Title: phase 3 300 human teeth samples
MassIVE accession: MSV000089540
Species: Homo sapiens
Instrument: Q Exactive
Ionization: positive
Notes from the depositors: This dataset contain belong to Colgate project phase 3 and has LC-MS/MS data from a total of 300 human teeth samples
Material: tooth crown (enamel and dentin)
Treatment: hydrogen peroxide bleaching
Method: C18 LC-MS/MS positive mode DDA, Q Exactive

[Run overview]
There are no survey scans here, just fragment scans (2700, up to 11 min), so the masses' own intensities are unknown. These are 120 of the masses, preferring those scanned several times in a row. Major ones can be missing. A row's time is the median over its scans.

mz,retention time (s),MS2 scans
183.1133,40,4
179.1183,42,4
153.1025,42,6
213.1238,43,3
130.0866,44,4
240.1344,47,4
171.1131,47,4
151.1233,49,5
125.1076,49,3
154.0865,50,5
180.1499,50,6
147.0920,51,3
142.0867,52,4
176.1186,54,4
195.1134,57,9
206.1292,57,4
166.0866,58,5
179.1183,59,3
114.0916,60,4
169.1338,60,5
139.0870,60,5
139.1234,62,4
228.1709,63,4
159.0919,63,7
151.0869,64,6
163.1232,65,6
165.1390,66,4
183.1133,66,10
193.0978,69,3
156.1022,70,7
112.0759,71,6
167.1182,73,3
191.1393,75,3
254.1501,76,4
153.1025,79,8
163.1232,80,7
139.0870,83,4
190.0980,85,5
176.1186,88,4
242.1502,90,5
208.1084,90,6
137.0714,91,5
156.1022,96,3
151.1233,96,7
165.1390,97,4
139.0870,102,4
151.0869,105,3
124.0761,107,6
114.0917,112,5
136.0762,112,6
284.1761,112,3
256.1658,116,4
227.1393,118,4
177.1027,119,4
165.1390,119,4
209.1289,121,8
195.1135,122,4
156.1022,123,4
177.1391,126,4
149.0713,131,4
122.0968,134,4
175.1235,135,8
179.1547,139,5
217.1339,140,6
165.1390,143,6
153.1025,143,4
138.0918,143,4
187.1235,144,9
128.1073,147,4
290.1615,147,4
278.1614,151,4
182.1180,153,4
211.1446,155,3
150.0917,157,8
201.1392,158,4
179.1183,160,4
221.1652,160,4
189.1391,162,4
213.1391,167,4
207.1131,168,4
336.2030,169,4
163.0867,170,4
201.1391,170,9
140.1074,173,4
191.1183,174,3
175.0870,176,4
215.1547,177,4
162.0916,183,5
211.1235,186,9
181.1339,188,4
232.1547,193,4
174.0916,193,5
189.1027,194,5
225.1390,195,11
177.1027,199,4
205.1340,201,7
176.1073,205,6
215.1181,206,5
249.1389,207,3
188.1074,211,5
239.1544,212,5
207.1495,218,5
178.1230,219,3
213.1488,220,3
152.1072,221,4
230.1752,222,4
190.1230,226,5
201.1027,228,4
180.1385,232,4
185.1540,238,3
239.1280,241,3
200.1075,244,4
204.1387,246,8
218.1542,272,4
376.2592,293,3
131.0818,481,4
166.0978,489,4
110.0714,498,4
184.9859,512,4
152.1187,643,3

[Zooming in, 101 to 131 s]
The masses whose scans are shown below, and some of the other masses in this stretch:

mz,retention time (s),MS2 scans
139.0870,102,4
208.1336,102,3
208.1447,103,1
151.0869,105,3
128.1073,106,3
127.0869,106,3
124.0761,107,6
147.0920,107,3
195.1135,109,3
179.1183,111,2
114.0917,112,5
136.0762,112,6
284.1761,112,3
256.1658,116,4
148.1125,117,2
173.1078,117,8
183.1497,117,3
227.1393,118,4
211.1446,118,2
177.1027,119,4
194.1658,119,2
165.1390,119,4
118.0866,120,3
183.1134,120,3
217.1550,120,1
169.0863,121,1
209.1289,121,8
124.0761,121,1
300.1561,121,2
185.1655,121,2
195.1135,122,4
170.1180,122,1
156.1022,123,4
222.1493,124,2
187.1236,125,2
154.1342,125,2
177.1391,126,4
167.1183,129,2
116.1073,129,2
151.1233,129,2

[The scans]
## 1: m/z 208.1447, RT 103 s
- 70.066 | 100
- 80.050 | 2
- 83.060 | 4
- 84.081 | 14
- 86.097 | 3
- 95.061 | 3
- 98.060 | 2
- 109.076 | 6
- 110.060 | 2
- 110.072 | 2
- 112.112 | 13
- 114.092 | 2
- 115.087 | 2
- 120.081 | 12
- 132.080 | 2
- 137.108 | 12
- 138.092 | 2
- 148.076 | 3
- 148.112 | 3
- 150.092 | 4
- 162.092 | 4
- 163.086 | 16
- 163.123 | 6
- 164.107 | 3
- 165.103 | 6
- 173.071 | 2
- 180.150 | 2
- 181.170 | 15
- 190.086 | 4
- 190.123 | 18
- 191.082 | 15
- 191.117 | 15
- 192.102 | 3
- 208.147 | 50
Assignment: Losses from the precursor: NH3 to 191.117, C2H7N to 163.086. Candidate ion formulas, none certain: C11H18N3O+, score 0.87. Top candidate: [M+H]+ of C11H17N3O. If C11H18N3O+: fragments: 165.103 C9H13N2O+, 163.123 C10H15N2+, 163.086 C9H11N2O+, 162.092 C10H12NO+, 137.108 C8H13N2+, 120.081 C8H10N+, 112.112 C7H14N+, 109.076 C6H9N2+, 84.081 C5H10N+, 70.066 C4H8N+. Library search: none.

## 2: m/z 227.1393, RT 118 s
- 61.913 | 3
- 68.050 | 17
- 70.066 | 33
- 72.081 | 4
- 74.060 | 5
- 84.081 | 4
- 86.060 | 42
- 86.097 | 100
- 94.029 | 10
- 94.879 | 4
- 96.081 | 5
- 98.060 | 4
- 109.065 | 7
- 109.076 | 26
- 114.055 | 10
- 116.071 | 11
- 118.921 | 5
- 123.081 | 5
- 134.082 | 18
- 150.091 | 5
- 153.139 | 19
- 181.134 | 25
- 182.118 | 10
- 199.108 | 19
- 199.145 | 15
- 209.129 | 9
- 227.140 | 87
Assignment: Ion C11H19N2O3+, likely [M+H]+ of C11H18N2O3; structure open. Class: Carboxylic acids and derivatives.
Possible structures for C11H18N2O3 [M+H]+ (probability):
  CC(C)CC1NC(=O)C2C(O)CCN2C1=O 0.18
  CC(C)CC1N=C(O)C2CCC(O)N2C1=O 0.08
  CCC(C)C1NC(=O)C2C(O)CCN2C1=O 0.07
  none of these 0.67
Annotated peaks:
  m/z 227.140 C11H19N2O3+ precursor
  m/z 209.129 C11H17N2O2+ (H2O lost)
  m/z 199.145 C10H19N2O2+ (CO lost)
  m/z 199.108 C9H15N2O3+ (C2H4 lost)
  m/z 182.118 C10H16NO2+ (CH3NO lost)
  m/z 181.134 C10H17N2O+ (CH2O2 lost)
  m/z 153.139 C9H17N2+ (C2H2O3 lost)
  m/z 150.091 C9H12NO+ (C2H7NO2 lost)
  m/z 134.082 C5H12NO3+ (C6H7N lost)
  m/z 123.081 C8H11O+
  m/z 116.071 C5H10NO2+
  m/z 114.055 C5H8NO2+
  m/z 109.076 C6H9N2+
  m/z 109.065 C7H9O+
  m/z 98.060 C5H8NO+
  m/z 96.081 C6H10N+
  m/z 94.029 C5H4NO+
  m/z 86.097 C5H12N+
  m/z 86.060 C4H8NO+
  m/z 74.060 C3H8NO+
  m/z 72.081 C4H10N+
  m/z 70.066 C4H8N+
  m/z 68.050 C4H6N+

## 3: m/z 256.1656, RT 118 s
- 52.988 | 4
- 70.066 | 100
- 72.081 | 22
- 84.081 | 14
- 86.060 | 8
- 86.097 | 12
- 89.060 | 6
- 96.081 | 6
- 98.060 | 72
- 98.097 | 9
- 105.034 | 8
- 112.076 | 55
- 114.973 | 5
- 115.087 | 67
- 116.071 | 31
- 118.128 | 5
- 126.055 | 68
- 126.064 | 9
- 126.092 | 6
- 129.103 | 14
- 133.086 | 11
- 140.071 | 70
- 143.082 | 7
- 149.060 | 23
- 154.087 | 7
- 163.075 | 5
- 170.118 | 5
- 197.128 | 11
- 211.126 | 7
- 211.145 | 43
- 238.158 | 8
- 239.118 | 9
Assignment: Ion C12H22N3O3+, likely [M+H]+ of C12H21N3O3; structure open. Class: Carboxylic acids and derivatives.
Annotated peaks:
  m/z 211.145 C11H19N2O2+ (CH3NO lost)
  m/z 197.128 C10H17N2O2+ (C2H5NO lost)
  m/z 170.118 C9H16NO2+ (C3H6N2O lost)
  m/z 163.075 C10H11O2+
  m/z 154.087 C8H12NO2+
  m/z 149.060 C9H9O2+
  m/z 143.082 C6H11N2O2+
  m/z 140.071 C7H10NO2+
  m/z 129.103 C6H13N2O+
  m/z 126.092 C7H12NO+
  m/z 126.055 C6H8NO2+
  m/z 116.071 C5H10NO2+
  m/z 115.087 C5H11N2O+
  m/z 112.076 C6H10NO+
  m/z 105.034 C7H5O+
  m/z 98.097 C6H12N+
  m/z 98.060 C5H8NO+
  m/z 96.081 C6H10N+
  m/z 86.097 C5H12N+
  m/z 86.060 C4H8NO+
  m/z 84.081 C5H10N+
  m/z 72.081 C4H10N+
  m/z 70.066 C4H8N+

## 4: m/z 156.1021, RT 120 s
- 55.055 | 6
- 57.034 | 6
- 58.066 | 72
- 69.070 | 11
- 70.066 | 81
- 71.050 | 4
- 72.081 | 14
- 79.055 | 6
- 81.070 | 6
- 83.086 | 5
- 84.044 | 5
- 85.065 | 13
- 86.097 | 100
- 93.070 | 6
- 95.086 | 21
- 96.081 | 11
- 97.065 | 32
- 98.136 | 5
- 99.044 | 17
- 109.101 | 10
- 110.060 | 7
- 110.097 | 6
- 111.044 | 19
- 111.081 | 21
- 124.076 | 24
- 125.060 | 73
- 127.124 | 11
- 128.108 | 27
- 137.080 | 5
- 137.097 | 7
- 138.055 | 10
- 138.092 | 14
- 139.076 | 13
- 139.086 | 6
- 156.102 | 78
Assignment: Ion formula C8H14NO2+; adduct and structure open.
Annotated peaks:
  m/z 156.102 C8H14NO2+ precursor
  m/z 139.076 C8H11O2+ (NH3 lost)
  m/z 138.092 C8H12NO+ (H2O lost)
  m/z 128.108 C7H14NO+ (CO lost)
  m/z 125.060 C7H9O2+ (CH5N lost)
  m/z 124.076 C7H10NO+ (CH4O lost)
  m/z 111.081 C7H11O+ (CH3NO lost)
  m/z 111.044 C6H7O2+ (C2H7N lost)
  m/z 110.097 C7H12N+ (CH2O2 lost)
  m/z 110.060 C6H8NO+ (C2H6O lost)
  m/z 99.044 C5H7O2+ (C3H7N lost)
  m/z 97.065 C6H9O+ (C2H5NO lost)
  m/z 96.081 C6H10N+ (C2H4O2 lost)
  m/z 95.086 C7H11+ (CH3NO2 lost)
  m/z 93.070 C7H9+ (CH5NO2 lost)
  m/z 86.097 C5H12N+ (C3H2O2 lost)
  m/z 85.065 C5H9O+ (C3H5NO lost)
  m/z 84.044 C4H6NO+ (C4H8O lost)
  m/z 83.086 C6H11+ (C2H3NO2 lost)
  m/z 81.070 C6H9+ (C2H5NO2 lost)
  m/z 79.055 C6H7+ (C2H7NO2 lost)
  m/z 72.081 C4H10N+ (C4H4O2 lost)
  m/z 71.050 C4H7O+ (C4H7NO lost)
  m/z 70.066 C4H8N+ (C4H6O2 lost)
  m/z 69.070 C5H9+ (C3H5NO2 lost)
  m/z 58.066 C3H8N+ (C5H6O2 lost)
  m/z 57.034 C3H5O+ (C5H9NO lost)
  m/z 55.055 C4H7+

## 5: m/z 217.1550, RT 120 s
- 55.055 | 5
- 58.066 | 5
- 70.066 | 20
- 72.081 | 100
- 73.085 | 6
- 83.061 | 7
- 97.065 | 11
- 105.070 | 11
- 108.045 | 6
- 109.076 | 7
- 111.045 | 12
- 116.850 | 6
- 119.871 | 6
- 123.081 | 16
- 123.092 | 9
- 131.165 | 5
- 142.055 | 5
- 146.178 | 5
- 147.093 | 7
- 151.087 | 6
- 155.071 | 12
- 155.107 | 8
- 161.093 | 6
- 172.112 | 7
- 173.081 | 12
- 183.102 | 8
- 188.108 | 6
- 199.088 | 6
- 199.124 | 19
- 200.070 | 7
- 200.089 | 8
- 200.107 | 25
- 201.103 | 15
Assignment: Ion C10H21N2O3+, likely [M+H]+ of C10H20N2O3; structure open. Class: Carboxylic acids and derivatives.
Possible structures for C10H20N2O3 [M+H]+ (probability):
  Valylvaline, CC(C)C(N)C(=O)NC(C(=O)O)C(C)C 0.43
  none of these 0.57
Annotated peaks:
  m/z 161.093 C6H13N2O3+ (C4H8 lost)
  m/z 155.107 C9H15O2+ (CH6N2O lost)
  m/z 151.087 C8H11N2O+
  m/z 147.093 C9H11N2+
  m/z 123.092 C7H11N2+
  m/z 123.081 C8H11O+
  m/z 111.045 C6H7O2+
  m/z 109.076 C6H9N2+
  m/z 108.045 C6H6NO+
  m/z 105.070 C8H9+
  m/z 97.065 C6H9O+
  m/z 83.061 C4H7N2+
  m/z 72.081 C4H10N+
  m/z 70.066 C4H8N+
  m/z 58.066 C3H8N+
  m/z 55.055 C4H7+

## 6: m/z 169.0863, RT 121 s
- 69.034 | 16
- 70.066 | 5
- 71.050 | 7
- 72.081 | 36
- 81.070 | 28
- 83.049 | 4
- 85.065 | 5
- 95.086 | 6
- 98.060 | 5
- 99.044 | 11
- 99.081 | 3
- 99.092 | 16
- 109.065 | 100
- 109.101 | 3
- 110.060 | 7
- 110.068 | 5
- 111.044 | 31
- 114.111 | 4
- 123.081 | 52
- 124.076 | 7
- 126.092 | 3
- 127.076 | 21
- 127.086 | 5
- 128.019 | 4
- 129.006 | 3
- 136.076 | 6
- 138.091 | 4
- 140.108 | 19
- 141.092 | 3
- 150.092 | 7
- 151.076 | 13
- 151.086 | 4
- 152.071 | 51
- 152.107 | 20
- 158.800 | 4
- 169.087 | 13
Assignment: Ion formula C9H13O3+; adduct and structure open. May be an in-source fragment.
Annotated peaks:
  m/z 169.087 C9H13O3+ precursor
  m/z 151.076 C9H11O2+ (H2O lost)
  m/z 127.076 C7H11O2+ (C2H2O lost)
  m/z 123.081 C8H11O+ (CH2O2 lost)
  m/z 111.044 C6H7O2+ (C3H6O lost)
  m/z 109.065 C7H9O+ (C2H4O2 lost)
  m/z 99.044 C5H7O2+ (C4H6O lost)
  m/z 95.086 C7H11+ (C2H2O3 lost)
  m/z 85.065 C5H9O+ (C4H4O2 lost)
  m/z 81.070 C6H9+ (C3H4O3 lost)
  m/z 71.050 C4H7O+ (C5H6O2 lost)
  m/z 69.034 C4H5O+

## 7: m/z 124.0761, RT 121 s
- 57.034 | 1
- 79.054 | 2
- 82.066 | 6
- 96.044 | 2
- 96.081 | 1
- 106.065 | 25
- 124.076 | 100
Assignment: Ion formula C7H10NO+; adduct and structure open.
Annotated peaks:
  m/z 124.076 C7H10NO+ precursor
  m/z 106.065 C7H8N+ (H2O lost)
  m/z 96.081 C6H10N+ (CO lost)
  m/z 96.044 C5H6NO+ (C2H4 lost)
  m/z 82.066 C5H8N+ (C2H2O lost)
  m/z 79.054 C6H7+ (CH3NO lost)
  m/z 57.034 C3H5O+ (C4H5N lost)

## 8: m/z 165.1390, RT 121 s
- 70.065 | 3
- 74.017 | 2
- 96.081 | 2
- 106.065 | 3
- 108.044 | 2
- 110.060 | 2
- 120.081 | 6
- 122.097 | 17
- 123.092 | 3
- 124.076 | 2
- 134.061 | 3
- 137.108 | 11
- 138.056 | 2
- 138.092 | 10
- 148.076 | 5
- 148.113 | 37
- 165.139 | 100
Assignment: Ion formula C10H17N2+; adduct and structure open.
Annotated peaks:
  m/z 165.139 C10H17N2+ precursor
  m/z 148.113 C10H14N+ (NH3 lost)
  m/z 137.108 C8H13N2+ (C2H4 lost)
  m/z 123.092 C7H11N2+ (C3H6 lost)
  m/z 122.097 C8H12N+ (C2H5N lost)
  m/z 120.081 C8H10N+ (C2H7N lost)
  m/z 106.065 C7H8N+ (C3H9N lost)
  m/z 96.081 C6H10N+ (C4H7N lost)
  m/z 70.065 C4H8N+ (C6H9N lost)

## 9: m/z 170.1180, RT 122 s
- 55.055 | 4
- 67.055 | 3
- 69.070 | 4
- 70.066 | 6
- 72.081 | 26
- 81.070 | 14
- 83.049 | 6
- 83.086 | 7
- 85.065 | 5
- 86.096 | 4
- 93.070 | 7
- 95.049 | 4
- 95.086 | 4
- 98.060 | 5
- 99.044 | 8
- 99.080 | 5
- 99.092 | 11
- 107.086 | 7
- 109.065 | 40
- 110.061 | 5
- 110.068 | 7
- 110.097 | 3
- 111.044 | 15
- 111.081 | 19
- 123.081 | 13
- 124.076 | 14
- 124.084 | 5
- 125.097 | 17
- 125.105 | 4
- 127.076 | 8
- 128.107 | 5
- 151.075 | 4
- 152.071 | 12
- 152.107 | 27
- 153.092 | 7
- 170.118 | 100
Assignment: Ion formula C9H16NO2+; adduct and structure open.
Annotated peaks:
  m/z 170.118 C9H16NO2+ precursor
  m/z 153.092 C9H13O2+ (NH3 lost)
  m/z 152.107 C9H14NO+ (H2O lost)
  m/z 128.107 C7H14NO+ (C2H2O lost)
  m/z 127.076 C7H11O2+ (C2H5N lost)
  m/z 125.097 C8H13O+ (CH3NO lost)
  m/z 124.076 C7H10NO+ (C2H6O lost)
  m/z 123.081 C8H11O+ (CH5NO lost)
  m/z 111.081 C7H11O+ (C2H5NO lost)
  m/z 111.044 C6H7O2+ (C3H9N lost)
  m/z 110.097 C7H12N+ (C2H4O2 lost)
  m/z 110.061 C6H8NO+ (C3H8O lost)
  m/z 109.065 C7H9O+ (C2H7NO lost)
  m/z 107.086 C8H11+ (CH5NO2 lost)
  m/z 99.080 C6H11O+ (C3H5NO lost)
  m/z 99.044 C5H7O2+ (C4H9N lost)
  m/z 98.060 C5H8NO+ (C4H8O lost)
  m/z 95.086 C7H11+ (C2H5NO2 lost)
  m/z 95.049 C6H7O+ (C3H9NO lost)
  m/z 93.070 C7H9+ (C2H7NO2 lost)
  m/z 86.096 C5H12N+ (C4H4O2 lost)
  m/z 85.065 C5H9O+ (C4H7NO lost)
  m/z 83.086 C6H11+ (C3H5NO2 lost)
  m/z 83.049 C5H7O+ (C4H9NO lost)
  m/z 81.070 C6H9+ (C3H7NO2 lost)
  m/z 72.081 C4H10N+ (C5H6O2 lost)
  m/z 70.066 C4H8N+
  m/z 69.070 C5H9+
  m/z 67.055 C5H7+
  m/z 55.055 C4H7+

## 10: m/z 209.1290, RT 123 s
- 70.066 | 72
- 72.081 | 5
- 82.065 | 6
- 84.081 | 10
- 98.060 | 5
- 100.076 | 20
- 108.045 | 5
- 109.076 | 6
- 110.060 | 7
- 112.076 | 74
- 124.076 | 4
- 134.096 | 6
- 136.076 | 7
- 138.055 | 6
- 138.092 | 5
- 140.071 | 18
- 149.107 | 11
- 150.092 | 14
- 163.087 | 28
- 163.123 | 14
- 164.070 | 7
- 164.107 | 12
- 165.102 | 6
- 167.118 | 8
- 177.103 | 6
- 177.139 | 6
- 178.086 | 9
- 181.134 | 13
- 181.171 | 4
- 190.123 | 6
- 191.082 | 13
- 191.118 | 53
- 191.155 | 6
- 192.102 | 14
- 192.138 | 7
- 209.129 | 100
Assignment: Ion formula C11H17N2O2+; adduct and structure open.
Annotated peaks:
  m/z 209.129 C11H17N2O2+ precursor
  m/z 192.102 C11H14NO2+ (NH3 lost)
  m/z 191.118 C11H15N2O+ (H2O lost)
  m/z 181.134 C10H17N2O+ (CO lost)
  m/z 178.086 C10H12NO2+ (CH5N lost)
  m/z 177.103 C10H13N2O+ (CH4O lost)
  m/z 167.118 C9H15N2O+ (C2H2O lost)
  m/z 165.102 C9H13N2O+ (C2H4O lost)
  m/z 164.107 C10H14NO+ (CH3NO lost)
  m/z 164.070 C9H10NO2+ (C2H7N lost)
  m/z 163.123 C10H15N2+ (CH2O2 lost)
  m/z 163.087 C9H11N2O+ (C2H6O lost)
  m/z 150.092 C9H12NO+ (C2H5NO lost)
  m/z 149.107 C9H13N2+ (C2H4O2 lost)
  m/z 140.071 C7H10NO2+ (C4H7N lost)
  m/z 138.092 C8H12NO+ (C3H5NO lost)
  m/z 138.055 C7H8NO2+ (C4H9N lost)
  m/z 136.076 C8H10NO+ (C3H7NO lost)
  m/z 134.096 C9H12N+ (C2H5NO2 lost)
  m/z 124.076 C7H10NO+ (C4H7NO lost)
  m/z 112.076 C6H10NO+ (C5H7NO lost)
  m/z 110.060 C6H8NO+ (C5H9NO lost)
  m/z 109.076 C6H9N2+
  m/z 108.045 C6H6NO+
  m/z 100.076 C5H10NO+
  m/z 98.060 C5H8NO+
  m/z 84.081 C5H10N+
  m/z 82.065 C5H8N+
  m/z 72.081 C4H10N+
  m/z 70.066 C4H8N+

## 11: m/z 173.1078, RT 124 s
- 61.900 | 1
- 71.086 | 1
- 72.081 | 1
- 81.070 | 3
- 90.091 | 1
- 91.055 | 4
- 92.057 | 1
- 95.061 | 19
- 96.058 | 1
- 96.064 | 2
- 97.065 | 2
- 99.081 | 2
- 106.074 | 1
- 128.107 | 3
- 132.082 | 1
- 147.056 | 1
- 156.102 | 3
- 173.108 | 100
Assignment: Ion formula C11H13N2+; adduct and structure open.
Annotated peaks:
  m/z 173.108 C11H13N2+ precursor
  m/z 132.082 C9H10N+ (C2H3N lost)
  m/z 95.061 C5H7N2+ (C6H6 lost)
  m/z 91.055 C7H7+ (C4H6N2 lost)
  m/z 81.070 C6H9+ (C5H4N2 lost)

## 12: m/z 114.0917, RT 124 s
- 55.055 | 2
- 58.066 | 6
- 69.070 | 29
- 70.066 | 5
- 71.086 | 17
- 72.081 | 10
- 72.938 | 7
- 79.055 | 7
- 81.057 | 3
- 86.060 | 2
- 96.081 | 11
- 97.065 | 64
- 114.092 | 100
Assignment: Ion formula C6H12NO+; adduct and structure open.
Annotated peaks:
  m/z 114.092 C6H12NO+ precursor
  m/z 97.065 C6H9O+ (NH3 lost)
  m/z 96.081 C6H10N+ (H2O lost)
  m/z 79.055 C6H7+ (H2O + NH3 lost)
  m/z 72.081 C4H10N+ (C2H2O lost)
  m/z 71.086 C5H11+ (HNCO lost)
  m/z 70.066 C4H8N+ (C2H4O lost)
  m/z 69.070 C5H9+ (CH3NO lost)
  m/z 58.066 C3H8N+ (C3H4O lost)

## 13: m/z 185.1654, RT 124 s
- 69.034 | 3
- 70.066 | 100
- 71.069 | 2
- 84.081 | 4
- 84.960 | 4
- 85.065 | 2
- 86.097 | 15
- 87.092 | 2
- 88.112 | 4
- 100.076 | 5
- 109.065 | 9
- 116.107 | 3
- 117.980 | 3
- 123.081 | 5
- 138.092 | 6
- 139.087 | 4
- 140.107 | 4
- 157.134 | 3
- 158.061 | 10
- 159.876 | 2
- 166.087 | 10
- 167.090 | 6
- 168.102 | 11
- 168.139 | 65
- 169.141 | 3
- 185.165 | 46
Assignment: Ion formula C10H21N2O+; adduct and structure open.
Annotated peaks:
  m/z 185.165 C10H21N2O+ precursor
  m/z 168.139 C10H18NO+ (NH3 lost)
  m/z 140.107 C8H14NO+ (C2H7N lost)
  m/z 100.076 C5H10NO+ (C5H11N lost)
  m/z 86.097 C5H12N+ (C5H9NO lost)
  m/z 70.066 C4H8N+

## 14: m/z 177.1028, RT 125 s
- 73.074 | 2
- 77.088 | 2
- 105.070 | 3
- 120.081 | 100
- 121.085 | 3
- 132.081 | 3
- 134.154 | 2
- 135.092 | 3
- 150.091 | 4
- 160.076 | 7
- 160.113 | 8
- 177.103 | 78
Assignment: Ion formula C10H13N2O+; adduct and structure open.
Annotated peaks:
  m/z 177.103 C10H13N2O+ precursor
  m/z 160.076 C10H10NO+ (NH3 lost)
  m/z 150.091 C9H12NO+ (HCN lost)
  m/z 120.081 C8H10N+ (C2H3NO lost)

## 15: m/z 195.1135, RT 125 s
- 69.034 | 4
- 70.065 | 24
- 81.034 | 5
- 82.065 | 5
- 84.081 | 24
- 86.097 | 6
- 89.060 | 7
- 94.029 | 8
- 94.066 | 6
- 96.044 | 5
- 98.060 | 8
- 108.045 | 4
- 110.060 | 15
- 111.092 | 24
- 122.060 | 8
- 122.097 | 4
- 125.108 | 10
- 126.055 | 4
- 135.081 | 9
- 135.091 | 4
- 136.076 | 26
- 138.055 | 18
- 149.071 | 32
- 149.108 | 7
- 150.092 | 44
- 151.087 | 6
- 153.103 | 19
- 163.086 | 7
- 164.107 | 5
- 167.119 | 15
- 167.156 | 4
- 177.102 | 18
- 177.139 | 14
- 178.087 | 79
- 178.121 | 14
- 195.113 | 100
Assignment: Ion formula C10H15N2O2+; adduct and structure open.
Annotated peaks:
  m/z 195.113 C10H15N2O2+ precursor
  m/z 178.087 C10H12NO2+ (NH3 lost)
  m/z 177.102 C10H13N2O+ (H2O lost)
  m/z 167.119 C9H15N2O+ (CO lost)
  m/z 163.086 C9H11N2O+ (CH4O lost)
  m/z 153.103 C8H13N2O+ (C2H2O lost)
  m/z 151.087 C8H11N2O+ (C2H4O lost)
  m/z 150.092 C9H12NO+ (CH3NO lost)
  m/z 149.108 C9H13N2+ (CH2O2 lost)
  m/z 149.071 C8H9N2O+ (C2H6O lost)
  m/z 138.055 C7H8NO2+ (C3H7N lost)
  m/z 136.076 C8H10NO+ (C2H5NO lost)
  m/z 135.091 C8H11N2+ (C2H4O2 lost)
  m/z 135.081 C9H11O+ (CH4N2O lost)
  m/z 126.055 C6H8NO2+ (C4H7N lost)
  m/z 125.108 C7H13N2+ (C3H2O2 lost)
  m/z 122.097 C8H12N+ (C2H3NO2 lost)
  m/z 122.060 C7H8NO+ (C3H7NO lost)
  m/z 111.092 C6H11N2+ (C4H4O2 lost)
  m/z 110.060 C6H8NO+ (C4H7NO lost)
  m/z 108.045 C6H6NO+ (C4H9NO lost)
  m/z 98.060 C5H8NO+ (C5H7NO lost)
  m/z 96.044 C5H6NO+ (C5H9NO lost)
  m/z 94.066 C6H8N+
  m/z 94.029 C5H4NO+
  m/z 86.097 C5H12N+
  m/z 84.081 C5H10N+
  m/z 82.065 C5H8N+
  m/z 81.034 C5H5O+
  m/z 70.065 C4H8N+
  m/z 69.034 C4H5O+

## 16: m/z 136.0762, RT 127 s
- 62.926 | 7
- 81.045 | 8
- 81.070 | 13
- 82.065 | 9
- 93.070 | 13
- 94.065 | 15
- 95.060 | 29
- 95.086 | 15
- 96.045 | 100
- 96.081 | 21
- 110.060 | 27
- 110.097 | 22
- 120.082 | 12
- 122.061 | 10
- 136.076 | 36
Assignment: Ion formula C8H10NO+; adduct and structure open.
Annotated peaks:
  m/z 136.076 C8H10NO+ precursor
  m/z 122.061 C7H8NO+ (CH2 lost)
  m/z 110.060 C6H8NO+ (C2H2 lost)
  m/z 96.045 C5H6NO+ (C3H4 lost)
  m/z 94.065 C6H8N+ (C2H2O lost)
  m/z 93.070 C7H9+ (HNCO lost)
  m/z 82.065 C5H8N+ (C3H2O lost)
  m/z 81.070 C6H9+ (C2HNO lost)

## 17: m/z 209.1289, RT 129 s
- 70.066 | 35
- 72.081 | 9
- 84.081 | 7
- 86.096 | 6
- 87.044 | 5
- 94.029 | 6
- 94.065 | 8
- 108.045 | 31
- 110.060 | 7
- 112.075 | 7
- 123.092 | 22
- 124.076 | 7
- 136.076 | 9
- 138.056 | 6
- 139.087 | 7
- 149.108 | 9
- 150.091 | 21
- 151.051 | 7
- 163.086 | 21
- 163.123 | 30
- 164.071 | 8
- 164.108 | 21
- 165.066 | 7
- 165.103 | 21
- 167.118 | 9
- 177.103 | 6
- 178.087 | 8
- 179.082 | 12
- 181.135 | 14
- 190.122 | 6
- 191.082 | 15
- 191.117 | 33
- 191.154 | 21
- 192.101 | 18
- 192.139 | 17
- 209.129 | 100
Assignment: Ion formula C11H17N2O2+; adduct and structure open.
Annotated peaks:
  m/z 209.129 C11H17N2O2+ precursor
  m/z 192.101 C11H14NO2+ (NH3 lost)
  m/z 181.135 C10H17N2O+ (CO lost)
  m/z 179.082 C9H11N2O2+ (C2H6 lost)
  m/z 178.087 C10H12NO2+ (CH5N lost)
  m/z 177.103 C10H13N2O+ (CH4O lost)
  m/z 167.118 C9H15N2O+ (C2H2O lost)
  m/z 165.103 C9H13N2O+ (C2H4O lost)
  m/z 165.066 C8H9N2O2+ (C3H8 lost)
  m/z 164.108 C10H14NO+ (CH3NO lost)
  m/z 164.071 C9H10NO2+ (C2H7N lost)
  m/z 163.123 C10H15N2+ (CH2O2 lost)
  m/z 163.086 C9H11N2O+ (C2H6O lost)
  m/z 151.051 C7H7N2O2+ (C4H10 lost)
  m/z 150.091 C9H12NO+ (C2H5NO lost)
  m/z 149.108 C9H13N2+ (C2H4O2 lost)
  m/z 139.087 C7H11N2O+ (C4H6O lost)
  m/z 138.056 C7H8NO2+ (C4H9N lost)
  m/z 136.076 C8H10NO+ (C3H7NO lost)
  m/z 124.076 C7H10NO+ (C4H7NO lost)
  m/z 123.092 C7H11N2+ (C4H6O2 lost)
  m/z 112.075 C6H10NO+ (C5H7NO lost)
  m/z 110.060 C6H8NO+ (C5H9NO lost)
  m/z 108.045 C6H6NO+
  m/z 94.065 C6H8N+
  m/z 94.029 C5H4NO+
  m/z 87.044 C4H7O2+
  m/z 86.096 C5H12N+
  m/z 84.081 C5H10N+
  m/z 72.081 C4H10N+
  m/z 70.066 C4H8N+

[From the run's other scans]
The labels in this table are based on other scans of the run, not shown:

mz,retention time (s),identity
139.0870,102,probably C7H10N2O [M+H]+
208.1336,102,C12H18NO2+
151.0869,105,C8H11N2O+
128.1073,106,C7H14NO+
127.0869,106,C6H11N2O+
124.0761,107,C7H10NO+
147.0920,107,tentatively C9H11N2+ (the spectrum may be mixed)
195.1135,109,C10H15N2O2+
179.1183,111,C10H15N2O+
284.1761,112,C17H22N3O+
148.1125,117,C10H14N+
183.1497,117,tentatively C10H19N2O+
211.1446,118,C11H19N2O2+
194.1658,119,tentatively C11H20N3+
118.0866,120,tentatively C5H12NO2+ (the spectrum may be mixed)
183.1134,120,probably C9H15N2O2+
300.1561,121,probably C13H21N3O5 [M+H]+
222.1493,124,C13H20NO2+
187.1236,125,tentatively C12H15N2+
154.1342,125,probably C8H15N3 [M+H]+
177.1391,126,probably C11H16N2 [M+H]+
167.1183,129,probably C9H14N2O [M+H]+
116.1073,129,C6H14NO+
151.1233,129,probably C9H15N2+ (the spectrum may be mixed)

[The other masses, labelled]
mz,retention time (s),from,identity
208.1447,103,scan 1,unknown
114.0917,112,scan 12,C6H12NO+
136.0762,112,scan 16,C8H10NO+
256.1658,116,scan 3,probably C12H21N3O3 [M+H]+
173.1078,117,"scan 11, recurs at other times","C11H13N2+ (perhaps background, or a peak's tail)"
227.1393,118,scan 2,probably C11H18N2O3 [M+H]+
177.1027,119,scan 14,C10H13N2O+
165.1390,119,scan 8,C10H17N2+
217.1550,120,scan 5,probably C10H20N2O3 [M+H]+
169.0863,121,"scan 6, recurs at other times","C9H13O3+ (perhaps background, or a peak's tail)"
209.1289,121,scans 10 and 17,C11H17N2O2+
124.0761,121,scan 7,C7H10NO+
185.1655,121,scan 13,C10H21N2O+
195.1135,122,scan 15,C10H15N2O2+
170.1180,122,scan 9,C9H16NO2+
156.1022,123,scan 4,C8H14NO2+